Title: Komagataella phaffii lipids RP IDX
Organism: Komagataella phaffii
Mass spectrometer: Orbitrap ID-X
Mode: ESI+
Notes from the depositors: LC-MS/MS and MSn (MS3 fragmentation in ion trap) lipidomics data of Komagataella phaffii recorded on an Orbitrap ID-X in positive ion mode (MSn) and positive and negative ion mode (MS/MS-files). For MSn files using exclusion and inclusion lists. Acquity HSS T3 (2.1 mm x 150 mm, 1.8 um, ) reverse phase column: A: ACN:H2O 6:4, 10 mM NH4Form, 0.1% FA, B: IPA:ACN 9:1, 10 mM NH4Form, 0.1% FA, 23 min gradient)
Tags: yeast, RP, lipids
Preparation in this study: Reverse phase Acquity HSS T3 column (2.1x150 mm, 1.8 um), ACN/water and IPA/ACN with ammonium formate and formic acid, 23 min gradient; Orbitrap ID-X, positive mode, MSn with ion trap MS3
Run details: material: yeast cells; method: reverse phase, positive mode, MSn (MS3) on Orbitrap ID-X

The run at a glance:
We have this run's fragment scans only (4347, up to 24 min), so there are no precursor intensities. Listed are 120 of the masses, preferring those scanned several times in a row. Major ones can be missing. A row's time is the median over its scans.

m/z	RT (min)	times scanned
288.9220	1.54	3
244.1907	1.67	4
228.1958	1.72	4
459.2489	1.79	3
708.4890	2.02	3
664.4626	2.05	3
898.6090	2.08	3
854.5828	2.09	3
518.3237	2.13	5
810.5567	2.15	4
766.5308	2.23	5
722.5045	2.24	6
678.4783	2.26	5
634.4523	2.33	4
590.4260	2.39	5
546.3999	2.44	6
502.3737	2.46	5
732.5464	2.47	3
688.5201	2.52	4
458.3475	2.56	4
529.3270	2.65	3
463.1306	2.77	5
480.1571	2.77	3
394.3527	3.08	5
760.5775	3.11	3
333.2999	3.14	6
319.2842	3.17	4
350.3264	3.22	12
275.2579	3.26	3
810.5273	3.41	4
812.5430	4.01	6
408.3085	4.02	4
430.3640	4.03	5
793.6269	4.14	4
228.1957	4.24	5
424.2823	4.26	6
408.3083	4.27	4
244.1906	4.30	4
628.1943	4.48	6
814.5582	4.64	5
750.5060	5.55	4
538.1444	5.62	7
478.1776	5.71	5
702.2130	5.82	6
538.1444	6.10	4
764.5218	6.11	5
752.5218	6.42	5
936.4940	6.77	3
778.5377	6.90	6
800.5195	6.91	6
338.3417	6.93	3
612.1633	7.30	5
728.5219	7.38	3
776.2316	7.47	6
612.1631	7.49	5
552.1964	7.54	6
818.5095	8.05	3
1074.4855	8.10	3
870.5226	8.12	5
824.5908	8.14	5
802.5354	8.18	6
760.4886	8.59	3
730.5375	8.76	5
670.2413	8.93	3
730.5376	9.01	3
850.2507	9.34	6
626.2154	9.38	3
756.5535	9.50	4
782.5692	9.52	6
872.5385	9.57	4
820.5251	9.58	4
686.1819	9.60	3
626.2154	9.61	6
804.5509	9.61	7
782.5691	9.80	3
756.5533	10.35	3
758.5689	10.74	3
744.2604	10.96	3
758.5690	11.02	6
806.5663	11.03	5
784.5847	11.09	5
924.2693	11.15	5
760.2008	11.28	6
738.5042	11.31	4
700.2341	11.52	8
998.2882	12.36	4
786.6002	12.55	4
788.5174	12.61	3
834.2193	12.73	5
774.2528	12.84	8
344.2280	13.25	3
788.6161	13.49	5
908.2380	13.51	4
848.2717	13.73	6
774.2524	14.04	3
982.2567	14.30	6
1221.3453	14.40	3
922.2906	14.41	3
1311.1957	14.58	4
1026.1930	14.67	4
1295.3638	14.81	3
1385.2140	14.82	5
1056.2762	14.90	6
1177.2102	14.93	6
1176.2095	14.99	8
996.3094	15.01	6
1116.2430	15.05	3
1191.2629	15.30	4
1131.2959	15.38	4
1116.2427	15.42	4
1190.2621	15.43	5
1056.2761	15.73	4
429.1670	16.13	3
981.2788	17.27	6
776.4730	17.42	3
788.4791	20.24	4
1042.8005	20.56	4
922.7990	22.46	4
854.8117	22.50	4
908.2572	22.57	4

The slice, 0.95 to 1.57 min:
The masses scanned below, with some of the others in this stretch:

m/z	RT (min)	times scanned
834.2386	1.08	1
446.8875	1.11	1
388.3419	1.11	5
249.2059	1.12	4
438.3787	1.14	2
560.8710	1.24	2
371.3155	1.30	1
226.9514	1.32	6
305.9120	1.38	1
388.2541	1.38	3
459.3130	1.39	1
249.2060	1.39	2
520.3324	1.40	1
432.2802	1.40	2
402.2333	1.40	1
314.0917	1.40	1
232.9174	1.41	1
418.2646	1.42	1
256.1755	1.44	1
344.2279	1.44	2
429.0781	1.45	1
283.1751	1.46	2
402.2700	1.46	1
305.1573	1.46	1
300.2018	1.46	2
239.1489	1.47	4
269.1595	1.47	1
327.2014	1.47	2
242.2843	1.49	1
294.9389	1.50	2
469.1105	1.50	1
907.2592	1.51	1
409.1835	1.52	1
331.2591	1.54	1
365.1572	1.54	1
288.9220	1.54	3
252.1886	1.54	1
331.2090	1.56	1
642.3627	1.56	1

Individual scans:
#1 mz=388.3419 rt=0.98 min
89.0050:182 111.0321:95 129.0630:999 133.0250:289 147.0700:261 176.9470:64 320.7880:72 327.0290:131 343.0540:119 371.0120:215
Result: Tentative composition C22H46NO4+. A better scan would help confirm this. Some main peaks are unassigned, so the spectrum may be mixed.

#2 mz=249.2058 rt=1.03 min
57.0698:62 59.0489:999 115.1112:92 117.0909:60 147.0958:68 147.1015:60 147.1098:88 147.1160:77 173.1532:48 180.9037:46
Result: Likely formula C13H28O4 ([M+H]+, ion C13H29O4+). Class: Organooxygen compounds.
Annotated peaks: 173.1532 C10H21O2+; 147.1160 C11H15+; 147.1015 C7H15O3+; 117.0909 C6H13O2+; 115.1112 C7H15O+; 59.0489 C3H7O+; 57.0698 C4H9+
Ranked candidates for C13H28O4 [M+H]+: 11% Tri(propylene glycol) butyl ether, CCCCOCC(C)OCC(C)OCC(C)O; 4% 2-[2-(2-butoxypropoxy)propoxy]propan-1-ol, CCCCOC(C)COC(C)COC(C)CO; 3% 3-[3-(3-butoxypropoxy)propoxy]propan-1-ol, CCCCOCCCOCCCOCCCO; 82% something else

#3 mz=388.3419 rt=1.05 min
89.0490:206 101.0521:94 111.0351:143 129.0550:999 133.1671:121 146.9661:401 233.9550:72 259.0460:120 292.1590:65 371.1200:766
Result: Tentative composition C22H46NO4+. Some main peaks are unassigned, so the spectrum may be mixed.

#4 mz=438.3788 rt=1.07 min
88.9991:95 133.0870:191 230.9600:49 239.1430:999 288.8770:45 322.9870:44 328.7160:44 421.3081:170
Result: Tentative composition C23H52NO6+.

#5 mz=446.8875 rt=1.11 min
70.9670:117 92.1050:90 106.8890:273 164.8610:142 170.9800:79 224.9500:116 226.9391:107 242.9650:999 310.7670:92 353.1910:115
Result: Reads as inorganic or metal-containing ion.

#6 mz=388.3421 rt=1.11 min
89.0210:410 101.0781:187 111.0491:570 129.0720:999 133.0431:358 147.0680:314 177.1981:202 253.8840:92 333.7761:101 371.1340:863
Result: Tentative composition C22H46NO4+. A better scan would help confirm this. Some main peaks are unassigned, so the spectrum may be mixed.

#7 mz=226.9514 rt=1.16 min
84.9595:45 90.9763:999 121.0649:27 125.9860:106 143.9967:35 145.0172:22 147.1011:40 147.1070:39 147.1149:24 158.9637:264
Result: Reads as salt cluster ion.

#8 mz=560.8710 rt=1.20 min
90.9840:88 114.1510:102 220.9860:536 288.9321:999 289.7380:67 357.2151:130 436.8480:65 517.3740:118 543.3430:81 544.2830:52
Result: Reads as inorganic or metal-containing ion.

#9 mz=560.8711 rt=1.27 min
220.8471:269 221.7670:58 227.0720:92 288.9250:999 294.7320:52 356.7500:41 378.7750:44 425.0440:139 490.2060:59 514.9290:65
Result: Reads as inorganic or metal-containing ion.

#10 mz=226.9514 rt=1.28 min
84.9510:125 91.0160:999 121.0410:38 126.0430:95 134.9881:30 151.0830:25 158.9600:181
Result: Reads as salt cluster ion. A better scan would help confirm this.

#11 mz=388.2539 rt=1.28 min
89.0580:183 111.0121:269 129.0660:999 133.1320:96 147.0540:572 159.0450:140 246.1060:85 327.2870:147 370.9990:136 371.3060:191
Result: The ion is C16H38NO9+. A better scan would help confirm this. Some main peaks are unassigned, so the spectrum may be mixed.

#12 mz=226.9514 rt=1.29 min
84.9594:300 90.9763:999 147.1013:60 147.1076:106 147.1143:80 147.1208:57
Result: Reads as salt cluster ion. A better scan would help confirm this.

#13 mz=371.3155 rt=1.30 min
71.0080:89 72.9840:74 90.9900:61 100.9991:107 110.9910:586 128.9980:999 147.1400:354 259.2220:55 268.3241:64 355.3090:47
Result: The ion is C22H43O4+. A better scan would help confirm this. Some main peaks are unassigned, so the spectrum may be mixed.

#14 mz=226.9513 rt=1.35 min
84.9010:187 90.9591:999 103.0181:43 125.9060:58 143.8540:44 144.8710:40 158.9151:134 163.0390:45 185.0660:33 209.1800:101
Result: Reads as salt cluster ion. A better scan would help confirm this.

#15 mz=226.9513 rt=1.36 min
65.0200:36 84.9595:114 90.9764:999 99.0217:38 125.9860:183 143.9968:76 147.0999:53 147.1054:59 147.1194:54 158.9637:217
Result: Reads as salt cluster ion.

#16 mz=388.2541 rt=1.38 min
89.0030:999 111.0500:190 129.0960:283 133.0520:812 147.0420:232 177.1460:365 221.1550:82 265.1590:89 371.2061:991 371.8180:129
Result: The ion is C16H38NO9+. A better scan would help confirm this. Some main peaks are unassigned, so the spectrum may be mixed.

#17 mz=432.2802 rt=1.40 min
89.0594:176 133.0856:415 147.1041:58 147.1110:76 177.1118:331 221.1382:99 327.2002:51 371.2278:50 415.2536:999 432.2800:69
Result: Likely Nonaethylene glycol, OCCOCCOCCOCCOCCOCCOCCOCCOCCO (C18H38O10, [M+NH4]+). Class: Organooxygen compounds.
Annotated peaks: 432.2800 precursor; 415.2536 C18H39O10+; 371.2278 C16H35O9+; 327.2002 C14H31O8+; 221.1382 C10H21O5+; 177.1118 C8H17O4+; 133.0856 C6H13O3+; 89.0594 C4H9O2+
Ranked candidates for C18H38O10 [M+NH4]+: 84% Nonaethylene glycol, OCCOCCOCCOCCOCCOCCOCCOCCOCCO; 16% something else

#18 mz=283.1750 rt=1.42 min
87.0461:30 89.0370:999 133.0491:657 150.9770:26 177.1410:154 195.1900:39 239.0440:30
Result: The ion is C12H27O7+. A better scan would help confirm this. Some main peaks are unassigned, so the spectrum may be mixed.

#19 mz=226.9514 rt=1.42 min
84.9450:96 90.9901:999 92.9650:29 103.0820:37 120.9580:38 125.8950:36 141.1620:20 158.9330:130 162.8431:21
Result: Reads as salt cluster ion. A better scan would help confirm this.

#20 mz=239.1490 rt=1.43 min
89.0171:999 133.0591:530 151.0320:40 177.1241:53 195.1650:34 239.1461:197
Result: The ion is C10H23O6+. A better scan would help confirm this. Some main peaks are unassigned, so the spectrum may be mixed.

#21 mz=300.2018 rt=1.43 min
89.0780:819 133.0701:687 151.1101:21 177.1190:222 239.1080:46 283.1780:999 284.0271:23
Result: The ion is C12H30NO7+. A better scan would help confirm this.

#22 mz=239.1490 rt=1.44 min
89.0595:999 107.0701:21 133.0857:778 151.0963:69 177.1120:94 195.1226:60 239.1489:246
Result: Likely pentaethylene glycol, OCCOCCOCCOCCOCCO (C10H22O6, [M+H]+).
Annotated peaks: 239.1489 precursor; 195.1226 C8H19O5+; 177.1120 C8H17O4+; 151.0963 C6H15O4+; 133.0857 C6H13O3+; 89.0595 C4H9O2+
Ranked candidates for C10H22O6 [M+H]+: 90% pentaethylene glycol, OCCOCCOCCOCCOCCO; 10% something else

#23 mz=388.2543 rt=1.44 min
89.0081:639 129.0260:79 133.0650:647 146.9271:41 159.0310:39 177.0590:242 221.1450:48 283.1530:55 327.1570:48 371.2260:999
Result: Likely Octaethylene glycol, OCCOCCOCCOCCOCCOCCOCCOCCO (C16H34O9, [M+NH4]+). Class: Organooxygen compounds. A better scan would help confirm this.
Annotated peaks: 371.2260 C16H35O9+; 133.0650 C9H9O+
Ranked candidates for C16H34O9 [M+NH4]+: 85% Octaethylene glycol, OCCOCCOCCOCCOCCOCCOCCOCCO; 15% something else

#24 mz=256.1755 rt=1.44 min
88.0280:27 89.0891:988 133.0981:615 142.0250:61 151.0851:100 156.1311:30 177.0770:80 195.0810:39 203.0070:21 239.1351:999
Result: The ion is C10H26NO6+. A better scan would help confirm this.

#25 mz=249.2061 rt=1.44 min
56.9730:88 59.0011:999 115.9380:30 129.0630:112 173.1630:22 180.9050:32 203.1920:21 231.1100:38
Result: The ion is C13H29O4+. A better scan would help confirm this. Some main peaks are unassigned, so the spectrum may be mixed.

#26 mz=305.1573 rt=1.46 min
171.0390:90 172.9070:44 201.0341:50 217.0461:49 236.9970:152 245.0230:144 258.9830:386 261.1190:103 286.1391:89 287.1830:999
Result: Tentative composition C12H26NaO7+. This ion alone may not settle the call. Some main peaks are unassigned, so the spectrum may be mixed.

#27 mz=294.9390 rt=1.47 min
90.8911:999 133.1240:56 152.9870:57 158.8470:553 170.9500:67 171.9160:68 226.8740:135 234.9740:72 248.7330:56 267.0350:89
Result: Reads as salt cluster ion.

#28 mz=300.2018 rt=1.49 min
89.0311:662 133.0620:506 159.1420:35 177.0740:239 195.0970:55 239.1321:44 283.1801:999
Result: The ion is C12H30NO7+. A better scan would help confirm this. Some main peaks are unassigned, so the spectrum may be mixed.

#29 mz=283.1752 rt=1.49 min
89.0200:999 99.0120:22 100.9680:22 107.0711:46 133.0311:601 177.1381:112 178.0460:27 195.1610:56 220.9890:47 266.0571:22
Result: The ion is C12H27O7+. A better scan would help confirm this. Some main peaks are unassigned, so the spectrum may be mixed.

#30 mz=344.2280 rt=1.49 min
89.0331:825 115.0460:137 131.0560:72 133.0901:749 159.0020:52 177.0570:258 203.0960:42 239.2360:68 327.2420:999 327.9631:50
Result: The ion is C14H34NO8+. A better scan would help confirm this. Some main peaks are unassigned, so the spectrum may be mixed.

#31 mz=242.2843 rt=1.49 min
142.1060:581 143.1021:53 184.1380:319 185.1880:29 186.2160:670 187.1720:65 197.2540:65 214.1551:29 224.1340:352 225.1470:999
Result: Tentative composition C16H36N+. Some main peaks are unassigned, so the spectrum may be mixed.

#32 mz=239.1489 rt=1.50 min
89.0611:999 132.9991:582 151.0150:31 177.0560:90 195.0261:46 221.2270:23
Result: The ion is C10H23O6+. A better scan would help confirm this.

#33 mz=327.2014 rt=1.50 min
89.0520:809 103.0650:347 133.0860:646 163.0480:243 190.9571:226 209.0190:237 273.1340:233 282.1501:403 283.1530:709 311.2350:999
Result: Tentative composition C14H31O8+. Some main peaks are unassigned, so the spectrum may be mixed.

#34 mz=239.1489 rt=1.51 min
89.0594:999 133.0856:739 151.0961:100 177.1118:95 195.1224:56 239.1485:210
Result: Likely pentaethylene glycol, OCCOCCOCCOCCOCCO (C10H22O6, [M+H]+).
Annotated peaks: 239.1485 precursor; 195.1224 C8H19O5+; 177.1118 C8H17O4+; 151.0961 C6H15O4+; 133.0856 C6H13O3+; 89.0594 C4H9O2+
Ranked candidates for C10H22O6 [M+H]+: 90% pentaethylene glycol, OCCOCCOCCOCCOCCO; 10% something else

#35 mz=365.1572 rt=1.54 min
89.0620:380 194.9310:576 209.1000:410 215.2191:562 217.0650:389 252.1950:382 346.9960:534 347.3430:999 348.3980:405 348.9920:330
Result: Tentative composition C14H30KO8+. This ion alone may not settle the call.

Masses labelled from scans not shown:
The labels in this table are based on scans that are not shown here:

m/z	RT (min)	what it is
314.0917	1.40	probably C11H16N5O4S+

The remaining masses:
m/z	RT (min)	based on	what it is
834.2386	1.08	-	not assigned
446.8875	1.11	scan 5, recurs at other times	probably an inorganic or metal-containing ion (perhaps background, or a peak's tail)
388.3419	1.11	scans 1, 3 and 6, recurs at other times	tentatively C22H46NO4+ (the spectrum may be mixed) (perhaps background, or a peak's tail)
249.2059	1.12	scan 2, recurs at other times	probably C13H28O4 [M+H]+ (perhaps background, or a peak's tail)
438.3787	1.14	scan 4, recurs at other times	tentatively C23H52NO6+ (perhaps background, or a peak's tail)
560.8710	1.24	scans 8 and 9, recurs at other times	probably an inorganic or metal-containing ion (perhaps background, or a peak's tail)
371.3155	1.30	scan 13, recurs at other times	probably C22H43O4+ (the spectrum may be mixed) (perhaps background, or a peak's tail)
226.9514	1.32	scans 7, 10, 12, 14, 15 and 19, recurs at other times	probably a salt cluster ion (perhaps background, or a peak's tail)
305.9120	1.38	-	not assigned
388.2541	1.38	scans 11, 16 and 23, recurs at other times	likely Octaethylene glycol, C16H34O9 [M+NH4]+, usually a lab contaminant (perhaps background, or a peak's tail)
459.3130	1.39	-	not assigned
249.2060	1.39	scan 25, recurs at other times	probably C13H29O4+ (the spectrum may be mixed) (perhaps background, or a peak's tail)
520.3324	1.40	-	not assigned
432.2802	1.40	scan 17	likely Nonaethylene glycol, C18H38O10 [M+NH4]+, usually a lab contaminant
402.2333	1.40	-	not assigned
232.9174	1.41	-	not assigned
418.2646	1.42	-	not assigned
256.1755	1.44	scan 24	probably C10H26NO6+
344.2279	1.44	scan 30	probably C14H34NO8+ (the spectrum may be mixed)
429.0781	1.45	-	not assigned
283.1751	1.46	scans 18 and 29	probably C12H27O7+ (the spectrum may be mixed)
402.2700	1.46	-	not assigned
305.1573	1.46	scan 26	tentatively C12H26NaO7+ (the spectrum may be mixed)
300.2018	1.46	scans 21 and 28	probably C12H30NO7+
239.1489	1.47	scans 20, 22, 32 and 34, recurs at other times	likely pentaethylene glycol, C10H22O6 [M+H]+, usually a lab contaminant (perhaps background, or a peak's tail)
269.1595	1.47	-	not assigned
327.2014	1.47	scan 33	tentatively C14H31O8+ (the spectrum may be mixed)
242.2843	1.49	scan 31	tentatively C16H36N+ (the spectrum may be mixed)
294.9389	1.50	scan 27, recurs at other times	probably a salt cluster ion (perhaps background, or a peak's tail)
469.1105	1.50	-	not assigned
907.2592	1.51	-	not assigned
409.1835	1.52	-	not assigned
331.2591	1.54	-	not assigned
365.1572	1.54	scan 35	tentatively C14H30KO8+
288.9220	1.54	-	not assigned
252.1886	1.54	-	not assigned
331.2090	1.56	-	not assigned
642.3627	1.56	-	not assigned